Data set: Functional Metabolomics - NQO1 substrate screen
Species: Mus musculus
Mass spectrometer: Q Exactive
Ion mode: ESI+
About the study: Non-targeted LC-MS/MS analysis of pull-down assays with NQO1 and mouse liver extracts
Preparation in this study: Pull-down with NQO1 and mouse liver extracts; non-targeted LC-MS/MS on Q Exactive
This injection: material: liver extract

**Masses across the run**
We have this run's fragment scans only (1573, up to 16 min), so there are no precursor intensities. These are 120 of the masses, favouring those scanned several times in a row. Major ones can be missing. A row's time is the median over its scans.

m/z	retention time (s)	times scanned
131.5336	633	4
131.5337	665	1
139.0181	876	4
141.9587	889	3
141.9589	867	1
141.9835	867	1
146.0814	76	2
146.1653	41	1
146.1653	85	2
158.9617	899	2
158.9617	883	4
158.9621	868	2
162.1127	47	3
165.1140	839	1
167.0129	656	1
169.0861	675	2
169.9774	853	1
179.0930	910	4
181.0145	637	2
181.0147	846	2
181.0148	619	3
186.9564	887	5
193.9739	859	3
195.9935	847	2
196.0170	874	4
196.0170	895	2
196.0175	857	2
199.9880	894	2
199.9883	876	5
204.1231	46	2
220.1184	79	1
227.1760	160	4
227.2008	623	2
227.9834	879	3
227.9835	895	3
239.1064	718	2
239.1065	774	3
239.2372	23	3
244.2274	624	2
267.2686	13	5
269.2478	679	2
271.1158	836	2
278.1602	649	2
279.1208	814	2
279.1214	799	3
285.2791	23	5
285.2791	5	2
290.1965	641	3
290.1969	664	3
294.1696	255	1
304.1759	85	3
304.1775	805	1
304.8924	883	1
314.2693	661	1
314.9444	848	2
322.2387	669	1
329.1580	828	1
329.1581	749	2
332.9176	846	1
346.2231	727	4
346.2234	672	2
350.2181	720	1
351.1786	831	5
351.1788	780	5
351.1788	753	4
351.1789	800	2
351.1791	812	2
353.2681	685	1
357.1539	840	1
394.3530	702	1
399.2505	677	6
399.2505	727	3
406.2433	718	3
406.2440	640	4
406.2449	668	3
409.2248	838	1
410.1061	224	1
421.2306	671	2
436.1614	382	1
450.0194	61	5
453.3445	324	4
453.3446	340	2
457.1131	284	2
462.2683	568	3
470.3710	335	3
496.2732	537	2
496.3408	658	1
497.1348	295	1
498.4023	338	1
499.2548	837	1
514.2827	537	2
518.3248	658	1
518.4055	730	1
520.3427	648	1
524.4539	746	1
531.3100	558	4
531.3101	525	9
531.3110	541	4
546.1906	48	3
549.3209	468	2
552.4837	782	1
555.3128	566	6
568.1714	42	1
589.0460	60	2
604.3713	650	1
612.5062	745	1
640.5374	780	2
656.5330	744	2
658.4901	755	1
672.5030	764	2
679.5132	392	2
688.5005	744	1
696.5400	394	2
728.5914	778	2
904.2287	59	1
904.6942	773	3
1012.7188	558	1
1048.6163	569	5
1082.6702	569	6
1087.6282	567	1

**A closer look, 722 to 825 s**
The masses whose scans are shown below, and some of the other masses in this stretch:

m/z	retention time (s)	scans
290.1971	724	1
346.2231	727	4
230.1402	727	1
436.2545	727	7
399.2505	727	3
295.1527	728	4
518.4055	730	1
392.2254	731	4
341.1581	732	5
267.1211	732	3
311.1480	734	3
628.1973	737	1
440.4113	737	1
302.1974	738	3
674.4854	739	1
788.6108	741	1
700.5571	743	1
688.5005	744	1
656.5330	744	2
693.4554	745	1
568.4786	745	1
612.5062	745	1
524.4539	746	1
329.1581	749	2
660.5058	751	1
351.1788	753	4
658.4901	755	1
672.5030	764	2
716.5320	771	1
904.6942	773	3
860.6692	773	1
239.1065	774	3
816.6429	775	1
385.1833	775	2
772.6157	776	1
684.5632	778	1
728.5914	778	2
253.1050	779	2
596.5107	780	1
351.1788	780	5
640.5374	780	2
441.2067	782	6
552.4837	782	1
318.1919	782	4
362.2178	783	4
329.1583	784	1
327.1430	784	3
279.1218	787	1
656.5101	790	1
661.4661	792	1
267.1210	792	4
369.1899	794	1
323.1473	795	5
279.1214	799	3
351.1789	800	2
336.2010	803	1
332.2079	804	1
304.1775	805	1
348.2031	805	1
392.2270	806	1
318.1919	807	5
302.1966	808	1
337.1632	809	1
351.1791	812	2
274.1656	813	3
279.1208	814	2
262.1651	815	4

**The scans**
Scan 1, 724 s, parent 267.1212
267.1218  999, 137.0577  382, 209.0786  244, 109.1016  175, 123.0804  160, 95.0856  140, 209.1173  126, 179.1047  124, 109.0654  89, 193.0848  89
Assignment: Likely formula C12H20O5 ([M+Na]+, ion C12H20NaO5+). Confidence 0.78.
Peak formulas, by exact mass: m/z 95.0856 C7H11+ | m/z 109.0654 C7H9O+ | m/z 109.1016 C8H13+ | m/z 137.0577 C6H10NaO2+ | m/z 179.1047 C9H16NaO2+ | m/z 193.0848 C9H14NaO3+ | m/z 209.0786 C9H14NaO4+ | m/z 209.1173 C12H17O3+ | m/z 267.1218 C12H20NaO5+ (precursor)

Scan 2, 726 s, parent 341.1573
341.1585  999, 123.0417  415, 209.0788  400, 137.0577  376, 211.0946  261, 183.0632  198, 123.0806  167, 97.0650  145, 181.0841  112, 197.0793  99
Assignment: Likely formula C15H26O7 ([M+Na]+, ion C15H26NaO7+). Confidence 0.74.
Peak formulas, by exact mass: m/z 97.0650 C6H9O+ | m/z 123.0417 C5H8NaO2+ | m/z 137.0577 C6H10NaO2+ | m/z 181.0841 C8H14NaO3+ | m/z 183.0632 C7H12NaO4+ | m/z 197.0793 C8H14NaO4+ | m/z 209.0788 C9H14NaO4+ | m/z 211.0946 C9H16NaO4+ | m/z 341.1585 C15H26NaO7+ (precursor)

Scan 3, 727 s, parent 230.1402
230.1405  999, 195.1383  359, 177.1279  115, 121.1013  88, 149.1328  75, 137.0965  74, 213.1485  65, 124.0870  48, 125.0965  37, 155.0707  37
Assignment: Best ion formula, uncertain: C11H20NO4+. This ion alone may not settle the call.

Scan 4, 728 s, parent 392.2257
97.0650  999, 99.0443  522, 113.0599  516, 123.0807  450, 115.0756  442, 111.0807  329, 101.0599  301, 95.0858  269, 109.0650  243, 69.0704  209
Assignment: Best ion formula, uncertain: C18H34NO8+. Confidence 0.55.
Peak formulas, by exact mass: m/z 69.0704 C5H9+ | m/z 95.0858 C7H11+ | m/z 97.0650 C6H9O+ | m/z 99.0443 C5H7O2+ | m/z 101.0599 C5H9O2+ | m/z 109.0650 C7H9O+ | m/z 111.0807 C7H11O+ | m/z 113.0599 C6H9O2+ | m/z 115.0756 C6H11O2+

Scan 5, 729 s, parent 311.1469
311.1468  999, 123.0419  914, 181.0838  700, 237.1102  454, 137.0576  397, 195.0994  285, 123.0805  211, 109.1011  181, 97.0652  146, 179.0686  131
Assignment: Likely formula C14H24O6 ([M+Na]+, ion C14H24NaO6+). Confidence 0.83.
Peak formulas, by exact mass: m/z 97.0652 C6H9O+ | m/z 109.1011 C8H13+ | m/z 123.0419 C5H8NaO2+ | m/z 137.0576 C6H10NaO2+ | m/z 179.0686 C8H12NaO3+ | m/z 181.0838 C8H14NaO3+ | m/z 195.0994 C9H16NaO3+ | m/z 237.1102 C11H18NaO4+ | m/z 311.1468 C14H24NaO6+ (precursor)

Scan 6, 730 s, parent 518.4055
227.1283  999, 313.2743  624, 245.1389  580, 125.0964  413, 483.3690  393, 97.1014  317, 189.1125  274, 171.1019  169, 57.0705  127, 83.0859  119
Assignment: Best ion formula, uncertain: C28H56NO7+.
Peak formulas, by exact mass: m/z 57.0705 C4H9+ | m/z 83.0859 C6H11+ | m/z 97.1014 C7H13+ | m/z 125.0964 C8H13O+ | m/z 171.1019 C9H15O3+ | m/z 189.1125 C9H17O4+ | m/z 227.1283 C12H19O4+ | m/z 245.1389 C12H21O5+ | m/z 313.2743 C19H37O3+ | m/z 483.3690 C28H51O6+

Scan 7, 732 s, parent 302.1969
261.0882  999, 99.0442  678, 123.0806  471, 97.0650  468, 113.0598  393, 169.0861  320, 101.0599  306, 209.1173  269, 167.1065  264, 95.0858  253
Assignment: Best ion formula, uncertain: C15H28NO5+. Confidence 0.65.
Peak formulas, by exact mass: m/z 95.0858 C7H11+ | m/z 97.0650 C6H9O+ | m/z 99.0442 C5H7O2+ | m/z 101.0599 C5H9O2+ | m/z 113.0598 C6H9O2+ | m/z 167.1065 C10H15O2+ | m/z 169.0861 C9H13O3+ | m/z 209.1173 C12H17O3+

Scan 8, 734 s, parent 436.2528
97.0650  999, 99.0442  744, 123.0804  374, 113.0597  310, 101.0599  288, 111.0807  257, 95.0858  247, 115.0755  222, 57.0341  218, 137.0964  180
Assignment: Likely formula C20H34O9 ([M+NH4]+, ion C20H38NO9+). Confidence 0.85.
Peak formulas, by exact mass: m/z 57.0341 C3H5O+ | m/z 95.0858 C7H11+ | m/z 97.0650 C6H9O+ | m/z 99.0442 C5H7O2+ | m/z 101.0599 C5H9O2+ | m/z 111.0807 C7H11O+ | m/z 113.0597 C6H9O2+ | m/z 115.0755 C6H11O2+

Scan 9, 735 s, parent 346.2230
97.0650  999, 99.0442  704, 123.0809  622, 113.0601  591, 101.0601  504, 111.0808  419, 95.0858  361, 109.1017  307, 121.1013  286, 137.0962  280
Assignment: Likely formula C17H28O6 ([M+NH4]+, ion C17H32NO6+). Confidence 0.88.
Peak formulas, by exact mass: m/z 95.0858 C7H11+ | m/z 97.0650 C6H9O+ | m/z 99.0442 C5H7O2+ | m/z 101.0601 C5H9O2+ | m/z 109.1017 C8H13+ | m/z 111.0808 C7H11O+ | m/z 113.0601 C6H9O2+

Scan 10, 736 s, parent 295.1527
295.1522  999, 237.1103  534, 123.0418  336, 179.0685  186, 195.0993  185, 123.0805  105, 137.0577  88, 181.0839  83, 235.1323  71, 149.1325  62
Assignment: Likely formula C14H24O5 ([M+Na]+, ion C14H24NaO5+). Confidence 0.76.
Peak formulas, by exact mass: m/z 123.0418 C5H8NaO2+ | m/z 137.0577 C6H10NaO2+ | m/z 149.1325 C11H17+ | m/z 179.0685 C8H12NaO3+ | m/z 181.0839 C8H14NaO3+ | m/z 195.0993 C9H16NaO3+ | m/z 235.1323 C14H19O3+ | m/z 237.1103 C11H18NaO4+ | m/z 295.1522 C14H24NaO5+ (precursor)

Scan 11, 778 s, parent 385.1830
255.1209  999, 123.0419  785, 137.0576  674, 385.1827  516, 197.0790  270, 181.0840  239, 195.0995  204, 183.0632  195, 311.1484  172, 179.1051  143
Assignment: Best ion formula, uncertain: C17H30NaO8+. Confidence 0.60.
Peak formulas, by exact mass: m/z 123.0419 C5H8NaO2+ | m/z 137.0576 C6H10NaO2+ | m/z 179.1051 C9H16NaO2+ | m/z 181.0840 C8H14NaO3+ | m/z 183.0632 C7H12NaO4+ | m/z 195.0995 C9H16NaO3+ | m/z 197.0790 C8H14NaO4+ | m/z 255.1209 C11H20NaO5+ | m/z 385.1827 C17H30NaO8+ (precursor)

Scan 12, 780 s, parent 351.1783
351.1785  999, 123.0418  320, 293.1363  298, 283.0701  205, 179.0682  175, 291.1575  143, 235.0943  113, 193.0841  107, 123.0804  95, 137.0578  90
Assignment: Best ion formula, uncertain: C17H28NaO6+. Confidence 0.66.
Peak formulas, by exact mass: m/z 123.0418 C5H8NaO2+ | m/z 137.0578 C6H10NaO2+ | m/z 179.0682 C8H12NaO3+ | m/z 193.0841 C9H14NaO3+ | m/z 235.0943 C11H16NaO4+ | m/z 291.1575 C15H24NaO4+ | m/z 293.1363 C14H22NaO5+ | m/z 351.1785 C17H28NaO6+ (precursor)

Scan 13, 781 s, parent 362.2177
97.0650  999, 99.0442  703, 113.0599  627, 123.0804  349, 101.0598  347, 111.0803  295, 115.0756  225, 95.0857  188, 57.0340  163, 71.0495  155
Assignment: Likely formula C17H28O7 ([M+NH4]+, ion C17H32NO7+). Confidence 0.86.
Peak formulas, by exact mass: m/z 57.0340 C3H5O+ | m/z 71.0495 C4H7O+ | m/z 95.0857 C7H11+ | m/z 97.0650 C6H9O+ | m/z 99.0442 C5H7O2+ | m/z 101.0598 C5H9O2+ | m/z 111.0803 C7H11O+ | m/z 113.0599 C6H9O2+ | m/z 115.0756 C6H11O2+

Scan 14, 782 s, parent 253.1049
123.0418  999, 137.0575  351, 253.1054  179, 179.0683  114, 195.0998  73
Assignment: Likely formula C11H18O5 ([M+Na]+, ion C11H18NaO5+). Confidence 0.83.
Peak formulas, by exact mass: m/z 123.0418 C5H8NaO2+ | m/z 137.0575 C6H10NaO2+ | m/z 179.0683 C8H12NaO3+ | m/z 195.0998 C9H16NaO3+ | m/z 253.1054 C11H18NaO5+ (precursor)

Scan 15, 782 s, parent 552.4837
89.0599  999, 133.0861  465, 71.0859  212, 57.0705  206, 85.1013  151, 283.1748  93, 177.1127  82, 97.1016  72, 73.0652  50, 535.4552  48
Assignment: Tentatively CCCCCCCCCCCCCCCCCCOCCOCCOCCOCCOCCOCCO or a related isomer (C30H62O7, [M+NH4]+). Confidence 0.66.
Peak formulas, by exact mass: m/z 57.0705 C4H9+ | m/z 71.0859 C5H11+ | m/z 73.0652 C4H9O+ | m/z 85.1013 C6H13+ | m/z 97.1016 C7H13+ | m/z 283.1748 C12H27O7+ | m/z 535.4552 C30H63O7+

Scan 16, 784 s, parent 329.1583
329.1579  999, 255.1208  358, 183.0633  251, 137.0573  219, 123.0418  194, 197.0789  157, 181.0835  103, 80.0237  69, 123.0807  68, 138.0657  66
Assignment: Likely formula C14H26O7 ([M+Na]+, ion C14H26NaO7+). Confidence 0.82.
Peak formulas, by exact mass: m/z 123.0418 C5H8NaO2+ | m/z 137.0573 C6H10NaO2+ | m/z 181.0835 C8H14NaO3+ | m/z 183.0633 C7H12NaO4+ | m/z 197.0789 C8H14NaO4+ | m/z 255.1208 C11H20NaO5+ | m/z 329.1579 C14H26NaO7+ (precursor)

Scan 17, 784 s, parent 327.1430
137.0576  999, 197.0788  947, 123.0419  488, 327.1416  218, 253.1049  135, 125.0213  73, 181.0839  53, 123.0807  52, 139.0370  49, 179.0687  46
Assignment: Likely formula C14H24O7 ([M+Na]+, ion C14H24NaO7+). Confidence 0.85.
Peak formulas, by exact mass: m/z 123.0419 C5H8NaO2+ | m/z 125.0213 C4H6NaO3+ | m/z 137.0576 C6H10NaO2+ | m/z 139.0370 C5H8NaO3+ | m/z 179.0687 C8H12NaO3+ | m/z 181.0839 C8H14NaO3+ | m/z 197.0788 C8H14NaO4+ | m/z 253.1049 C11H18NaO5+ | m/z 327.1416 C14H24NaO7+ (precursor)

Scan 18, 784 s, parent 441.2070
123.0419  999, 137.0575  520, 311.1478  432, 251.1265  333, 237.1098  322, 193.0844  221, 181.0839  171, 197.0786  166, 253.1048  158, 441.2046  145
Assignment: Likely formula C20H34O9 ([M+Na]+, ion C20H34NaO9+). Confidence 0.85.
Peak formulas, by exact mass: m/z 123.0419 C5H8NaO2+ | m/z 137.0575 C6H10NaO2+ | m/z 181.0839 C8H14NaO3+ | m/z 193.0844 C9H14NaO3+ | m/z 197.0786 C8H14NaO4+ | m/z 237.1098 C11H18NaO4+ | m/z 251.1265 C12H20NaO4+ | m/z 253.1048 C11H18NaO5+

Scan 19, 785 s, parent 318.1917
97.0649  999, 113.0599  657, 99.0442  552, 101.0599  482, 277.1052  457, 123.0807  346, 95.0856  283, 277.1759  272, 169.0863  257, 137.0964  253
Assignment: Likely formula C15H24O6 ([M+NH4]+, ion C15H28NO6+). Confidence 0.89.
Peak formulas, by exact mass: m/z 95.0856 C7H11+ | m/z 97.0649 C6H9O+ | m/z 99.0442 C5H7O2+ | m/z 101.0599 C5H9O2+ | m/z 113.0599 C6H9O2+ | m/z 169.0863 C9H13O3+

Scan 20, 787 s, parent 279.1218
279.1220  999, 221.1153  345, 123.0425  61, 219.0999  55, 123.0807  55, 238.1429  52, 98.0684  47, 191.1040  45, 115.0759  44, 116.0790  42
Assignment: Likely formula C13H20O5 ([M+Na]+, ion C13H20NaO5+). This ion alone may not settle the call. Confidence 0.82.
Peak formulas, by exact mass: m/z 115.0759 C6H11O2+ | m/z 123.0425 C5H8NaO2+ | m/z 191.1040 C10H16NaO2+ | m/z 219.0999 C11H16NaO3+ | m/z 221.1153 C11H18NaO3+ | m/z 279.1220 C13H20NaO5+ (precursor)

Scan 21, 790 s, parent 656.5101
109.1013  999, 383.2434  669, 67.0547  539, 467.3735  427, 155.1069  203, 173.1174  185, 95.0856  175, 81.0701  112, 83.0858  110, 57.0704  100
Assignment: Likely formula C37H66O8 ([M+NH4]+, ion C37H70NO8+). Confidence 0.93.
Peak formulas, by exact mass: m/z 57.0704 C4H9+ | m/z 67.0547 C5H7+ | m/z 81.0701 C6H9+ | m/z 83.0858 C6H11+ | m/z 95.0856 C7H11+ | m/z 109.1013 C8H13+ | m/z 155.1069 C9H15O2+ | m/z 173.1174 C9H17O3+ | m/z 383.2434 C21H35O6+ | m/z 467.3735 C28H51O5+

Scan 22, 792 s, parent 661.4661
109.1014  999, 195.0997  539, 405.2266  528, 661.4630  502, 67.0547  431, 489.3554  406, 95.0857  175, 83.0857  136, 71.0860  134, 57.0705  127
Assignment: Elutes with scan 21, and the two masses fit one molecule, C37H66O8, as [M+NH4]+ there and [M+Na]+ here. The ion is then C37H66NaO8+.
Peak formulas, by exact mass: m/z 57.0705 C4H9+ | m/z 67.0547 C5H7+ | m/z 71.0860 C5H11+ | m/z 83.0857 C6H11+ | m/z 95.0857 C7H11+ | m/z 109.1014 C8H13+ | m/z 195.0997 C9H16NaO3+ | m/z 405.2266 C21H34NaO6+ | m/z 489.3554 C28H50NaO5+ | m/z 661.4630 C37H66NaO8+ (precursor)

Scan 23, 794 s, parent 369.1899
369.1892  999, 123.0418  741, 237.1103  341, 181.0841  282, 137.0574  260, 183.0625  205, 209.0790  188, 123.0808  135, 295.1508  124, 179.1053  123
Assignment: Likely formula C17H30O7 ([M+Na]+, ion C17H30NaO7+). Confidence 0.83.
Peak formulas, by exact mass: m/z 123.0418 C5H8NaO2+ | m/z 137.0574 C6H10NaO2+ | m/z 179.1053 C9H16NaO2+ | m/z 181.0841 C8H14NaO3+ | m/z 183.0625 C7H12NaO4+ | m/z 209.0790 C9H14NaO4+ | m/z 237.1103 C11H18NaO4+ | m/z 295.1508 C14H24NaO5+ | m/z 369.1892 C17H30NaO7+ (precursor)

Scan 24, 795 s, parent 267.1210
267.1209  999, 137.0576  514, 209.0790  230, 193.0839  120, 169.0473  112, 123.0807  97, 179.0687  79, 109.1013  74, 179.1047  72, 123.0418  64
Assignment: Best ion formula, uncertain: C12H20NaO5+. Confidence 0.71.
Peak formulas, by exact mass: m/z 109.1013 C8H13+ | m/z 123.0418 C5H8NaO2+ | m/z 137.0576 C6H10NaO2+ | m/z 169.0473 C6H10NaO4+ | m/z 179.0687 C8H12NaO3+ | m/z 179.1047 C9H16NaO2+ | m/z 193.0839 C9H14NaO3+ | m/z 209.0790 C9H14NaO4+ | m/z 267.1209 C12H20NaO5+ (precursor)

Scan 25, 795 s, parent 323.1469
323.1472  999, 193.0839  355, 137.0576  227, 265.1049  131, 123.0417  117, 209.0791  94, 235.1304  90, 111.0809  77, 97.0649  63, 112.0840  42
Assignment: Likely formula C15H24O6 ([M+Na]+, ion C15H24NaO6+). Confidence 0.84.
Peak formulas, by exact mass: m/z 97.0649 C6H9O+ | m/z 111.0809 C7H11O+ | m/z 123.0417 C5H8NaO2+ | m/z 137.0576 C6H10NaO2+ | m/z 193.0839 C9H14NaO3+ | m/z 209.0791 C9H14NaO4+ | m/z 235.1304 C12H20NaO3+ | m/z 265.1049 C12H18NaO5+ | m/z 323.1472 C15H24NaO6+ (precursor)

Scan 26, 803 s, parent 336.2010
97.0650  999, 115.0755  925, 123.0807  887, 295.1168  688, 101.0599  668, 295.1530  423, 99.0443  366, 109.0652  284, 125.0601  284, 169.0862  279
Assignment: Best ion formula, uncertain: C15H30NO7+. This ion alone may not settle the call. Confidence 0.68.
Peak formulas, by exact mass: m/z 97.0650 C6H9O+ | m/z 99.0443 C5H7O2+ | m/z 101.0599 C5H9O2+ | m/z 109.0652 C7H9O+ | m/z 115.0755 C6H11O2+ | m/z 125.0601 C7H9O2+ | m/z 169.0862 C9H13O3+

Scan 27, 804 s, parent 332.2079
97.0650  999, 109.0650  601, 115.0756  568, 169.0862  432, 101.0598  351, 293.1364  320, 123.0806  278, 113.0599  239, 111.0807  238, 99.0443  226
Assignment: Likely formula C16H26O6 ([M+NH4]+, ion C16H30NO6+). Confidence 0.84.
Peak formulas, by exact mass: m/z 97.0650 C6H9O+ | m/z 99.0443 C5H7O2+ | m/z 101.0598 C5H9O2+ | m/z 109.0650 C7H9O+ | m/z 111.0807 C7H11O+ | m/z 113.0599 C6H9O2+ | m/z 115.0756 C6H11O2+ | m/z 169.0862 C9H13O3+

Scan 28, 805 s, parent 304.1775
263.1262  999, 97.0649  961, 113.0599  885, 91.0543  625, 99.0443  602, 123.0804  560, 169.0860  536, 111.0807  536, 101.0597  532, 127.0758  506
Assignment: Fragments with one fitting formula: 127.0758 C7H11O2+, 111.0807 C7H11O+, 99.0443 C5H7O2+, 91.0543 C7H7+. Commonly read as 91.0543 (benzyl or tropylium), though other structures fit. Formula: undetermined. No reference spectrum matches.

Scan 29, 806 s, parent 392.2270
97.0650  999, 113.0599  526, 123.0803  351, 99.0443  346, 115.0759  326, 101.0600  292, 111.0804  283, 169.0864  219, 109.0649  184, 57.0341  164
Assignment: Best ion formula, uncertain: C18H34NO8+. Confidence 0.55.
Peak formulas, by exact mass: m/z 57.0341 C3H5O+ | m/z 97.0650 C6H9O+ | m/z 99.0443 C5H7O2+ | m/z 101.0600 C5H9O2+ | m/z 109.0649 C7H9O+ | m/z 111.0804 C7H11O+ | m/z 113.0599 C6H9O2+ | m/z 115.0759 C6H11O2+ | m/z 169.0864 C9H13O3+

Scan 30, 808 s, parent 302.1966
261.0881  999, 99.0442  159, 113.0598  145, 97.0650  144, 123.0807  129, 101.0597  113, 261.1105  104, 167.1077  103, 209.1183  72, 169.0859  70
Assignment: Best ion formula, uncertain: C15H28NO5+. Much of the strong signal is not assigned to this ion.

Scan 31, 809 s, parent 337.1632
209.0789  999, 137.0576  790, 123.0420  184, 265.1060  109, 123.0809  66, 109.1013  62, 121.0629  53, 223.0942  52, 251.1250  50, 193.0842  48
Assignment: Elutes with scan 27, and together they fit one molecule, C16H26O6, as [M+NH4]+ there and [M+Na]+ here. So this ion is probably C16H26NaO6+.
Peak formulas, by exact mass: m/z 109.1013 C8H13+ | m/z 121.0629 C6H10NaO+ | m/z 123.0420 C5H8NaO2+ | m/z 137.0576 C6H10NaO2+ | m/z 193.0842 C9H14NaO3+ | m/z 209.0789 C9H14NaO4+ | m/z 223.0942 C10H16NaO4+ | m/z 251.1250 C12H20NaO4+

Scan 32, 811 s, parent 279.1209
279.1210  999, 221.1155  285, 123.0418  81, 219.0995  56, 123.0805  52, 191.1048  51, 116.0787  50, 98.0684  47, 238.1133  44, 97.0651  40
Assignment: Likely formula C13H20O5 ([M+Na]+, ion C13H20NaO5+). This ion alone may not settle the call. Confidence 0.91.
Peak formulas, by exact mass: m/z 97.0651 C6H9O+ | m/z 123.0418 C5H8NaO2+ | m/z 191.1048 C10H16NaO2+ | m/z 219.0995 C11H16NaO3+ | m/z 221.1155 C11H18NaO3+ | m/z 279.1210 C13H20NaO5+ (precursor)

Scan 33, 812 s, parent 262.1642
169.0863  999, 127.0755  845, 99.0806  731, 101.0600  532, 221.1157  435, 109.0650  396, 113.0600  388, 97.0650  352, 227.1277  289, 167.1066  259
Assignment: Likely formula C12H20O5 ([M+NH4]+, ion C12H24NO5+). Confidence 0.96.
Peak formulas, by exact mass: m/z 97.0650 C6H9O+ | m/z 99.0806 C6H11O+ | m/z 101.0600 C5H9O2+ | m/z 109.0650 C7H9O+ | m/z 113.0600 C6H9O2+ | m/z 127.0755 C7H11O2+ | m/z 167.1066 C10H15O2+ | m/z 169.0863 C9H13O3+ | m/z 227.1277 C12H19O4+

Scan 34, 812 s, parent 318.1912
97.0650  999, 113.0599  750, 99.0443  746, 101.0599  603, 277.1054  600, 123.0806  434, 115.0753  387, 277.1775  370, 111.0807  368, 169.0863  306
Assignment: Likely formula C15H24O6 ([M+NH4]+, ion C15H28NO6+). Confidence 0.89.
Peak formulas, by exact mass: m/z 97.0650 C6H9O+ | m/z 99.0443 C5H7O2+ | m/z 101.0599 C5H9O2+ | m/z 111.0807 C7H11O+ | m/z 113.0599 C6H9O2+ | m/z 115.0753 C6H11O2+ | m/z 169.0863 C9H13O3+

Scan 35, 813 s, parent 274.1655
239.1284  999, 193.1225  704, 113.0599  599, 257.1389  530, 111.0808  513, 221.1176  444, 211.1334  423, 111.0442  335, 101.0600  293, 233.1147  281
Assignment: Likely formula C13H20O5 ([M+NH4]+, ion C13H24NO5+). Confidence 0.97.
Peak formulas, by exact mass: m/z 101.0600 C5H9O2+ | m/z 111.0442 C6H7O2+ | m/z 111.0808 C7H11O+ | m/z 113.0599 C6H9O2+ | m/z 193.1225 C12H17O2+ | m/z 211.1334 C12H19O3+ | m/z 221.1176 C13H17O3+ | m/z 239.1284 C13H19O4+ | m/z 257.1389 C13H21O5+
Possible structures for C13H20O5 [M+NH4]+ (probability): CC1CC(C)(C2OC(=O)C(C)C(O)C2C)OC1=O 0.37 | CC(=O)C1(C)CC2(O)CC(C)(C(C)=O)OC2(C)O1 0.08 | not listed 0.55

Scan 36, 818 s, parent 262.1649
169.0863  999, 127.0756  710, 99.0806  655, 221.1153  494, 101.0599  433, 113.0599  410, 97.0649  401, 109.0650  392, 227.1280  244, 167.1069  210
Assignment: Likely formula C12H20O5 ([M+NH4]+, ion C12H24NO5+). Confidence 0.94.
Peak formulas, by exact mass: m/z 97.0649 C6H9O+ | m/z 99.0806 C6H11O+ | m/z 101.0599 C5H9O2+ | m/z 109.0650 C7H9O+ | m/z 113.0599 C6H9O2+ | m/z 127.0756 C7H11O2+ | m/z 167.1069 C10H15O2+ | m/z 169.0863 C9H13O3+ | m/z 227.1280 C12H19O4+

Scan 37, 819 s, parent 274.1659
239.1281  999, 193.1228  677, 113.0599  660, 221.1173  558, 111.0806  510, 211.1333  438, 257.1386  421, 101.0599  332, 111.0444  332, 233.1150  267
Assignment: Likely formula C13H20O5 ([M+NH4]+, ion C13H24NO5+). Confidence 0.97.
Peak formulas, by exact mass: m/z 101.0599 C5H9O2+ | m/z 111.0444 C6H7O2+ | m/z 111.0806 C7H11O+ | m/z 113.0599 C6H9O2+ | m/z 193.1228 C12H17O2+ | m/z 211.1333 C12H19O3+ | m/z 221.1173 C13H17O3+ | m/z 239.1281 C13H19O4+ | m/z 257.1386 C13H21O5+
Possible structures for C13H20O5 [M+NH4]+ (probability): CC1CC(C)(C2OC(=O)C(C)C(O)C2C)OC1=O 0.37 | CC(=O)C1(C)CC2(O)CC(C)(C(C)=O)OC2(C)O1 0.08 | not listed 0.55

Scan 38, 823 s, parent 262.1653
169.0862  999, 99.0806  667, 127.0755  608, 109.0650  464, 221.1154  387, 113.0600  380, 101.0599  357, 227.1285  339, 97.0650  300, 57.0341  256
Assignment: Likely formula C12H20O5 ([M+NH4]+, ion C12H24NO5+). Confidence 0.97.
Peak formulas, by exact mass: m/z 57.0341 C3H5O+ | m/z 97.0650 C6H9O+ | m/z 99.0806 C6H11O+ | m/z 101.0599 C5H9O2+ | m/z 109.0650 C7H9O+ | m/z 113.0600 C6H9O2+ | m/z 127.0755 C7H11O2+ | m/z 169.0862 C9H13O3+ | m/z 227.1285 C12H19O4+

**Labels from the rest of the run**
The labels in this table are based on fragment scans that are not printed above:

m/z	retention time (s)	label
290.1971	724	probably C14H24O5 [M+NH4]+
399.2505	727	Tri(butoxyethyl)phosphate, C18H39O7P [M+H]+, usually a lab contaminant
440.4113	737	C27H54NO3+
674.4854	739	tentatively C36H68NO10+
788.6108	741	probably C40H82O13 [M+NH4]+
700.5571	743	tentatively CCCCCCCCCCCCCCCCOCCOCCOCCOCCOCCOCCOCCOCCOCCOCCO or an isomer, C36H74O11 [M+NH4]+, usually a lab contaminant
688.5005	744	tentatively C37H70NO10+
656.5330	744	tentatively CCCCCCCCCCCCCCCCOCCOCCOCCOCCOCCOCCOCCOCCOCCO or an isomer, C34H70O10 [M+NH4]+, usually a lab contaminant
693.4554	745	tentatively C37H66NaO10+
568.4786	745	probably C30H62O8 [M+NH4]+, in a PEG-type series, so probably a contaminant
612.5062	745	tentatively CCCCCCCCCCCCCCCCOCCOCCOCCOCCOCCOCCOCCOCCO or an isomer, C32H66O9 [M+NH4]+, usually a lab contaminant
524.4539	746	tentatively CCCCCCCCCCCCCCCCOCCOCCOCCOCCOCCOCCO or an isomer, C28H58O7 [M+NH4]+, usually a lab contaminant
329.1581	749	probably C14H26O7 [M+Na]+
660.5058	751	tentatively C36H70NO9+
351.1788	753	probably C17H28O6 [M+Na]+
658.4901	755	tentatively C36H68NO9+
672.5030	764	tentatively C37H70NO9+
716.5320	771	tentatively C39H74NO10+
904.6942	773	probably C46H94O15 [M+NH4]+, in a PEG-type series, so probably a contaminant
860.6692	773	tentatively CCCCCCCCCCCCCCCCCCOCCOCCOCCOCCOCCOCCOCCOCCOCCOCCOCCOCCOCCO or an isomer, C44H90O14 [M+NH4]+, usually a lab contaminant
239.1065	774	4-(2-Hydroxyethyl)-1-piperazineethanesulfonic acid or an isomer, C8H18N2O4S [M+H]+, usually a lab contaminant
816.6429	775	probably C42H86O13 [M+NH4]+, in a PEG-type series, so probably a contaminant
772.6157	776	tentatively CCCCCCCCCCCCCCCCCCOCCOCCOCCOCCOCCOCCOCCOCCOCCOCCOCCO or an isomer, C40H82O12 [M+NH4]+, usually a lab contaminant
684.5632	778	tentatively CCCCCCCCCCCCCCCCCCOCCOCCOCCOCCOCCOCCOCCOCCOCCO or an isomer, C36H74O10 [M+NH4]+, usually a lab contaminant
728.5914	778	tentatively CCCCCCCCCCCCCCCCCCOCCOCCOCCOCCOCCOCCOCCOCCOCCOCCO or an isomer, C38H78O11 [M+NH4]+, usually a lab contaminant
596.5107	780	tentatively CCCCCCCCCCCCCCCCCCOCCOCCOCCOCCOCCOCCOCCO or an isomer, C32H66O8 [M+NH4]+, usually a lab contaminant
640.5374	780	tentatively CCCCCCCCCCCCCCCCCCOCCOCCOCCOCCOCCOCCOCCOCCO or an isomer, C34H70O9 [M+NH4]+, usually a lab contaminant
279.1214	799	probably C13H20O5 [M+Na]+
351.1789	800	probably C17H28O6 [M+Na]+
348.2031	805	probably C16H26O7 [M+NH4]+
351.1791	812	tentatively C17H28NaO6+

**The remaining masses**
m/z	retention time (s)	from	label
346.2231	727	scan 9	probably C17H28O6 [M+NH4]+
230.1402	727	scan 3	tentatively C11H20NO4+
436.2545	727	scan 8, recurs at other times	probably C20H34O9 [M+NH4]+ (perhaps background, or a peak's tail)
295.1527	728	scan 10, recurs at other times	probably C14H24O5 [M+Na]+ (perhaps background, or a peak's tail)
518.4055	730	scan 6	tentatively C28H56NO7+
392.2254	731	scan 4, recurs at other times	tentatively C18H34NO8+ (perhaps background, or a peak's tail)
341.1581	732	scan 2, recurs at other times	probably C15H26O7 [M+Na]+ (perhaps background, or a peak's tail)
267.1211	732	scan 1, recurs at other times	probably C12H20O5 [M+Na]+ (perhaps background, or a peak's tail)
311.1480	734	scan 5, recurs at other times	probably C14H24O6 [M+Na]+ (perhaps background, or a peak's tail)
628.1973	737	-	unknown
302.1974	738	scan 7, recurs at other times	tentatively C15H28NO5+ (perhaps background, or a peak's tail)
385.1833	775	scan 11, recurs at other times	tentatively C17H30NaO8+ (perhaps background, or a peak's tail)
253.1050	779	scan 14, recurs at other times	probably C11H18O5 [M+Na]+ (perhaps background, or a peak's tail)
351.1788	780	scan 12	tentatively C17H28NaO6+
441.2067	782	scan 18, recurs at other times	probably C20H34O9 [M+Na]+ (perhaps background, or a peak's tail)
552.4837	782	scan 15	tentatively CCCCCCCCCCCCCCCCCCOCCOCCOCCOCCOCCOCCO or an isomer, C30H62O7 [M+NH4]+, usually a lab contaminant
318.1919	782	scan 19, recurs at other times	probably C15H24O6 [M+NH4]+ (perhaps background, or a peak's tail)
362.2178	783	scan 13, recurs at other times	probably C17H28O7 [M+NH4]+ (perhaps background, or a peak's tail)
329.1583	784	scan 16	probably C14H26O7 [M+Na]+
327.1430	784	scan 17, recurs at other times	probably C14H24O7 [M+Na]+ (perhaps background, or a peak's tail)
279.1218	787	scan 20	probably C13H20O5 [M+Na]+
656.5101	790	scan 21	probably C37H66O8 [M+NH4]+
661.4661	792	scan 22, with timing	probably [M+Na]+ of the molecule that gives 656.5101 (C37H66O8)
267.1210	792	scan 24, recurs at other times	tentatively C12H20NaO5+ (perhaps background, or a peak's tail)
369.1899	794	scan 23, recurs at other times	probably C17H30O7 [M+Na]+ (perhaps background, or a peak's tail)
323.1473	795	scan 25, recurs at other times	probably C15H24O6 [M+Na]+ (perhaps background, or a peak's tail)
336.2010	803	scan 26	tentatively C15H30NO7+
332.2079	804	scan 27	probably C16H26O6 [M+NH4]+
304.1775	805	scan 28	unknown
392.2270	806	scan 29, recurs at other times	tentatively C18H34NO8+ (perhaps background, or a peak's tail)
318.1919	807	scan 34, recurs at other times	probably C15H24O6 [M+NH4]+ (perhaps background, or a peak's tail)
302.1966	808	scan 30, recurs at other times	tentatively C15H28NO5+ (the spectrum may be mixed) (perhaps background, or a peak's tail)
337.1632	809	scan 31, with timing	probably [M+Na]+ of the molecule that gives 332.2079 (C16H26O6)
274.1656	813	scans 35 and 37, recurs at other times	probably C13H20O5 [M+NH4]+ (perhaps background, or a peak's tail)
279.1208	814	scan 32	probably C13H20O5 [M+Na]+
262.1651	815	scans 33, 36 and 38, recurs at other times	probably C12H20O5 [M+NH4]+ (perhaps background, or a peak's tail)

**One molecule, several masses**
- At 790 s, 2 masses probably come from one molecule, C37H66O8: 656.5101 [M+NH4]+ and 661.4661 [M+Na]+.
- At 804 s, 2 masses probably come from one molecule, C16H26O6: 332.2079 [M+NH4]+ and 337.1632 [M+Na]+.